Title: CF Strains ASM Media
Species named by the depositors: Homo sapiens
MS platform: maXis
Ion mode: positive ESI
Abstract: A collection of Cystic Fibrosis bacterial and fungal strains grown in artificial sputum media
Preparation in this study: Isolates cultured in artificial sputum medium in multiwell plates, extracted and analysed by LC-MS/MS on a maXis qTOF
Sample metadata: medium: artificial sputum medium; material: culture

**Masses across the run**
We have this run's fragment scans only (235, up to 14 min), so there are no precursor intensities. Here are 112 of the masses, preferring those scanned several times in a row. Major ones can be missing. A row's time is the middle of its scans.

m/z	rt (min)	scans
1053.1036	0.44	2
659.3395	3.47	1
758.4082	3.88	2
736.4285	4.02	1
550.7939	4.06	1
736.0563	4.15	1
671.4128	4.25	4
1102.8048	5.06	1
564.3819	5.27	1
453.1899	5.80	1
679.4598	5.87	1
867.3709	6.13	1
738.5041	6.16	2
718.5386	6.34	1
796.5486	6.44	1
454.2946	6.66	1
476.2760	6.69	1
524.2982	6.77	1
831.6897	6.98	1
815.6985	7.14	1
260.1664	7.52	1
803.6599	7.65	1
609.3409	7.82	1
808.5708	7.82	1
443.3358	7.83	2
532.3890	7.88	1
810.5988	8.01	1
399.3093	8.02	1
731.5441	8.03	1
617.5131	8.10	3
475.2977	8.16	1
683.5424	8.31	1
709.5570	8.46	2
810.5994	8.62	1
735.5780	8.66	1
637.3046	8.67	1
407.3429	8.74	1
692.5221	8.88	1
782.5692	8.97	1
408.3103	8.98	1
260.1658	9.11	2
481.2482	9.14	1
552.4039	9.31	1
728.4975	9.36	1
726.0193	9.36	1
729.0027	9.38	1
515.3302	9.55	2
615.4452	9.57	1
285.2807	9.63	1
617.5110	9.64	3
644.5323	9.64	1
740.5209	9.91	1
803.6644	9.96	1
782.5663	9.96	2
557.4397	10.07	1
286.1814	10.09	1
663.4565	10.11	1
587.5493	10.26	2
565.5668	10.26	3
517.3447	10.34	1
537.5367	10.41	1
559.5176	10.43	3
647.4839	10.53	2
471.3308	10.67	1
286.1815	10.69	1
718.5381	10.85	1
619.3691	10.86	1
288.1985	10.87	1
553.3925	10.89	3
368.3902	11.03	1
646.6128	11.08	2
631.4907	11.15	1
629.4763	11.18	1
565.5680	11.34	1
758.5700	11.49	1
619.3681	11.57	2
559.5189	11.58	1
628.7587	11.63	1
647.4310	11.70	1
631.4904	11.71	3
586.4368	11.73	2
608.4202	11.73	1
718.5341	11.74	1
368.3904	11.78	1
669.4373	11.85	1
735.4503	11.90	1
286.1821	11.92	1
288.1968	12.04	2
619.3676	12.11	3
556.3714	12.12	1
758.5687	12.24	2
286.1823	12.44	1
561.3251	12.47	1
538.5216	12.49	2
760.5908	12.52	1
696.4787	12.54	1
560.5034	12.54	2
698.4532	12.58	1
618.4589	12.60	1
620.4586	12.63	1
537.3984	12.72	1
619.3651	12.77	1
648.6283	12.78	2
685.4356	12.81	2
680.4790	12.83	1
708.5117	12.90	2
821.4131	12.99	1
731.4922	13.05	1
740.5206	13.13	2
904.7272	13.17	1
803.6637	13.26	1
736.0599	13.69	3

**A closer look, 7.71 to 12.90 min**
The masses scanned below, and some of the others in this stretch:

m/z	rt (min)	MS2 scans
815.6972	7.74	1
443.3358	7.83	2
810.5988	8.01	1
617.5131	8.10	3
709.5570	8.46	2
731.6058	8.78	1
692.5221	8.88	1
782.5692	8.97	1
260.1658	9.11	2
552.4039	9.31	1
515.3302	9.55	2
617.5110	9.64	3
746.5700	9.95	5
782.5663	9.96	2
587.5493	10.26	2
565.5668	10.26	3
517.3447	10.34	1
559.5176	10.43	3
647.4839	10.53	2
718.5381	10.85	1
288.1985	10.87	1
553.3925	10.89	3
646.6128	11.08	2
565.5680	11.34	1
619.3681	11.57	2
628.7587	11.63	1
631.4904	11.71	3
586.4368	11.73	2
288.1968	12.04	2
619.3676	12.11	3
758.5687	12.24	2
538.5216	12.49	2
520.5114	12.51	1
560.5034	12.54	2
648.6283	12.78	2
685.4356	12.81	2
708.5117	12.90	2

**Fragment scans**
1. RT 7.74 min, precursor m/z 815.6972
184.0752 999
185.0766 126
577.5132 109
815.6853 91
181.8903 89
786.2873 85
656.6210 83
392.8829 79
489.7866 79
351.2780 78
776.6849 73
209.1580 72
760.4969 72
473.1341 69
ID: Lipid: SM 42:1;O2 (C47H95N2O6P, [M+H]+).
Peak formulas, by exact mass: m/z 184.0752 C12H10NO+ | m/z 776.6849 C45H95NO6P+

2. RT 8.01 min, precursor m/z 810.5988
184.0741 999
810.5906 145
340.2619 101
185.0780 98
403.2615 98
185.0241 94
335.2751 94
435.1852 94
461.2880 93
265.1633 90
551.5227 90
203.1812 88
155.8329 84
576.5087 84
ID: Level 3: PC 38:4 | C46H84NO8P | [M+H]+.
Peak formulas, by exact mass: m/z 184.0741 C5H15NO4P+ | m/z 203.1812 C15H23+ | m/z 335.2751 C25H35+ | m/z 551.5227 C39H67O+ | m/z 576.5087 C33H71NO4P+

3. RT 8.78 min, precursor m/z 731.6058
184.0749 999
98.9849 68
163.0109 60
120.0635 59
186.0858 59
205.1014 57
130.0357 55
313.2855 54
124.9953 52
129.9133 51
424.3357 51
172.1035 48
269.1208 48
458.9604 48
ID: sphingomyelin; SM 36:1;O2; C41H83N2O6P; [M+H]+.
Peak formulas, by exact mass: m/z 98.9849 H4O4P+ | m/z 205.1014 C16H13+ | m/z 313.2855 C18H37N2O2+

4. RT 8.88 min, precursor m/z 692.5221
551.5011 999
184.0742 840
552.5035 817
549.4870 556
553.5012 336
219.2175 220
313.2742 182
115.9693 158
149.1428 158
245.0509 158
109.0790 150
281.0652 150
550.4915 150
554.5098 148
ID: Ion formula C37H75NO8P+; adduct and structure open. Class: Glycerophospholipids.
Peak formulas, by exact mass: m/z 313.2742 C19H37O3+ | m/z 549.4870 C35H65O4+ | m/z 551.5011 C35H67O4+

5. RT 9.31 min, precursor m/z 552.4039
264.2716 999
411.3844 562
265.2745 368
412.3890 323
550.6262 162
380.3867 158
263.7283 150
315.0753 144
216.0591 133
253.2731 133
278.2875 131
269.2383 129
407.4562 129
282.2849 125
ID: LPE 23:0, C28H58NO7P, [M+H]+; lysophosphatidylethanolamine by its class-specific fragments.
Peak formulas, by exact mass: m/z 380.3867 C25H50NO+ | m/z 411.3844 C26H51O3+

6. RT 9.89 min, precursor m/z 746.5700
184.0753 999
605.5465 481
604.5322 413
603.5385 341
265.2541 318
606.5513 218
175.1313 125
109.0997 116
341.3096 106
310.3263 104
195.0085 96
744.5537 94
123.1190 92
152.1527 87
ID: Ion formula C41H81NO8P+; adduct and structure open. Class: Glycerophospholipids.
Peak formulas, by exact mass: m/z 184.0753 C12H10NO+ | m/z 265.2541 C18H33O+ | m/z 603.5385 C39H71O4+ | m/z 604.5322 C38H70NO4+ | m/z 605.5465 C39H73O4+

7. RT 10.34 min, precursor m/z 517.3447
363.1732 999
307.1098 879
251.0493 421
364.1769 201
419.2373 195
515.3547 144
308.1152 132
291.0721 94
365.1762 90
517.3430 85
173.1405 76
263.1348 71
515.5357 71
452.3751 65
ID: C31H50O4P+; most likely C31H49O4P as [M+H]+. No structure assigned. Class: Organic phosphoric acids and derivatives.
Ranked candidates for C31H49O4P [M+H]+: 0.14 CC(C)OP(=O)(Oc1ccc(C(C)(C)C)cc1C(C)(C)C)Oc1ccc(C(C)(C)C)cc1C(C)(C)C (in silico) | 0.06 CCCOP(=O)(Oc1ccc(C(C)(C)C)cc1C(C)(C)C)Oc1ccc(C(C)(C)C)cc1C(C)(C)C (in silico) | 0.80 something else
Peak formulas, by exact mass: m/z 307.1098 C16H20O4P+ | m/z 363.1732 C20H28O4P+ | m/z 419.2373 C24H36O4P+ | m/z 517.3430 C31H50O4P+ precursor

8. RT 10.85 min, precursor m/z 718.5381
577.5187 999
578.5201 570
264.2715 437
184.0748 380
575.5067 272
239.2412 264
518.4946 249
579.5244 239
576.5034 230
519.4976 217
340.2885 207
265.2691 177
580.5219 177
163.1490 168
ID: Ion formula C39H77NO8P+; adduct and structure open. Class: Glycerophospholipids.
Peak formulas, by exact mass: m/z 163.1490 C12H19+ | m/z 518.4946 C34H64NO2+ | m/z 575.5067 C37H67O4+ | m/z 577.5187 C37H69O4+

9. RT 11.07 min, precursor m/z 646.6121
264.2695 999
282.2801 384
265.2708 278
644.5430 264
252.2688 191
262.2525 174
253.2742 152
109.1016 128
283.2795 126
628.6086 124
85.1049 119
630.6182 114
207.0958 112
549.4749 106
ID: [M+H]+ of Cer 18:1;O2/24:2, C42H79NO3 (rule-based lipid annotation). Double-bond positions are not determined.
Peak formulas, by exact mass: m/z 109.1016 C8H13+ | m/z 252.2688 C17H34N+ | m/z 262.2525 C18H32N+ | m/z 264.2695 C18H34N+ | m/z 282.2801 C18H36NO+

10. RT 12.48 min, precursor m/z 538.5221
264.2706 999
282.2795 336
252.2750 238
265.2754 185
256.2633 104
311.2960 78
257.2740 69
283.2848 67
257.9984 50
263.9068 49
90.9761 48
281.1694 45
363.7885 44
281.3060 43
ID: ceramide; Cer 18:1;O2/16:0; C34H67NO3; [M+H]+. Double-bond positions are not determined.
Peak formulas, by exact mass: m/z 256.2633 C16H34NO+ | m/z 264.2706 C18H34N+ | m/z 282.2795 C18H36NO+ | m/z 311.2960 C20H39O2+

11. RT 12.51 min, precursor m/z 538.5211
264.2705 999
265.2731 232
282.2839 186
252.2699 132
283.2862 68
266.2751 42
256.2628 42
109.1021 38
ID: C34H67NO3, [M+H]+: Cer 18:1;O2/16:0 or an isomer (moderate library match). Double-bond positions are not determined. Compound class: ceramide.
Peak formulas, by exact mass: m/z 252.2699 C17H34N+ | m/z 256.2628 C16H34NO+ | m/z 264.2705 C18H34N+

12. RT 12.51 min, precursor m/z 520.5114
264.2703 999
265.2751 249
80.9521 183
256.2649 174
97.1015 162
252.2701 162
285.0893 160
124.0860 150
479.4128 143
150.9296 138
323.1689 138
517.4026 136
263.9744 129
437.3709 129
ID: Comes out with scan 10, and together they fit one molecule, C34H67NO3, as [M+H]+ there and [M+H-H2O]+ here. Fragments are those of a ceramide. Mass fits Cer 18:1;O2/16:0, C34H67NO3, as [M+H-H2O]+.
Peak formulas, by exact mass: m/z 97.1015 C7H13+ | m/z 252.2701 C17H34N+ | m/z 256.2649 C16H34NO+ | m/z 264.2703 C18H34N+

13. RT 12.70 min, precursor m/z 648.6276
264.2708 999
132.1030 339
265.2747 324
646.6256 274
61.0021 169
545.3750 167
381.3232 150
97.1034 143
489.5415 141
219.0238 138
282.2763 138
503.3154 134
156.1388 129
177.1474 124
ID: Cer 18:1;O2/24:1, C42H81NO3, [M+H]+; ceramide by its class-specific fragments.
Peak formulas, by exact mass: m/z 132.1030 C6H14NO2+ | m/z 156.1388 C9H18NO+ | m/z 177.1474 C9H21O3+ | m/z 264.2708 C18H34N+ | m/z 489.5415 C35H69+

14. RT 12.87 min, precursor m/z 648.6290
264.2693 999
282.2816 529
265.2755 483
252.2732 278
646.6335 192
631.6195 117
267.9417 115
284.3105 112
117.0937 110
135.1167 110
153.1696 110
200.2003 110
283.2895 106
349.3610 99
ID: Fragments are those of a ceramide. Mass fits Cer 18:1;O2/24:1, C42H81NO3, as [M+H]+.
Peak formulas, by exact mass: m/z 135.1167 C10H15+ | m/z 200.2003 C12H26NO+ | m/z 264.2693 C18H34N+ | m/z 282.2816 C18H36NO+

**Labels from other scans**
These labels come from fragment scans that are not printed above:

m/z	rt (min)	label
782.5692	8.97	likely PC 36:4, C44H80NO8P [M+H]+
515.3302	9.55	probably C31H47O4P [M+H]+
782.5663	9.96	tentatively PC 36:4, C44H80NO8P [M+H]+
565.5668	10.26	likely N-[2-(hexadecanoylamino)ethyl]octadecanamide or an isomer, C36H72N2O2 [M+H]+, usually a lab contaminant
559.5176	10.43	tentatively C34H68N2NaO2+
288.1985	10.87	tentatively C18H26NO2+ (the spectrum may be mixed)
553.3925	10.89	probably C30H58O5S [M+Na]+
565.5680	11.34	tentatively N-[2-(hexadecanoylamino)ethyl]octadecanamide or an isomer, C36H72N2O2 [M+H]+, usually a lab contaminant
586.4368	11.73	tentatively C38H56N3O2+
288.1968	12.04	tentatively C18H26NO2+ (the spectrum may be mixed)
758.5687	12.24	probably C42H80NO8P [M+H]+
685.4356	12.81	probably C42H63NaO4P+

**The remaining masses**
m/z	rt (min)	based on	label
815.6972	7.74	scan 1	SM 42:1;O2, C47H95N2O6P [M+H]+
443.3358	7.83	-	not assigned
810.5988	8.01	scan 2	PC 38:4, C46H84NO8P [M+H]+
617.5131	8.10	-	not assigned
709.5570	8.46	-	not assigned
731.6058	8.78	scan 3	SM 36:1;O2, C41H83N2O6P [M+H]+
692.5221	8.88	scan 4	C37H75NO8P+
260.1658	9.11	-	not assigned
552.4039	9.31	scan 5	LPE 23:0, C28H58NO7P [M+H]+
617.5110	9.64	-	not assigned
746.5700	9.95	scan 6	C41H81NO8P+
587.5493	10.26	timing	probably [M+Na]+ of the molecule that gives 565.5668 (likely N-[2-(hexadecanoylamino)ethyl]octadecanamide or an isomer), usually a lab contaminant
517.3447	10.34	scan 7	probably C31H49O4P [M+H]+
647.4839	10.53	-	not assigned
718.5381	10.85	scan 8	C39H77NO8P+
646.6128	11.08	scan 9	Cer 18:1;O2/24:2, C42H79NO3 [M+H]+
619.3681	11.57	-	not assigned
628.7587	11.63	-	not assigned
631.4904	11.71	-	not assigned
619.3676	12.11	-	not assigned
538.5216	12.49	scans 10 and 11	Cer 18:1;O2/16:0, C34H67NO3 [M+H]+
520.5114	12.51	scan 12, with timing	probably [M+H-H2O]+ of the molecule that gives 538.5216 (Cer 18:1;O2/16:0)
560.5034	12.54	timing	probably [M+Na]+ of the molecule that gives 538.5216 (Cer 18:1;O2/16:0)
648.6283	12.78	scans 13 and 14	Cer 18:1;O2/24:1, C42H81NO3 [M+H]+
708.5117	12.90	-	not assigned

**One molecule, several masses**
- At 10.26 min, 2 masses probably come from one molecule, likely N-[2-(hexadecanoylamino)ethyl]octadecanamide or an isomer (C36H72N2O2), usually a lab contaminant: 565.5668 [M+H]+ and 587.5493 [M+Na]+.
- At 12.49 min, 3 masses probably come from one molecule, Cer 18:1;O2/16:0 (C34H67NO3): 538.5216 [M+H]+, 560.5034 [M+Na]+ and 520.5114 [M+H-H2O]+.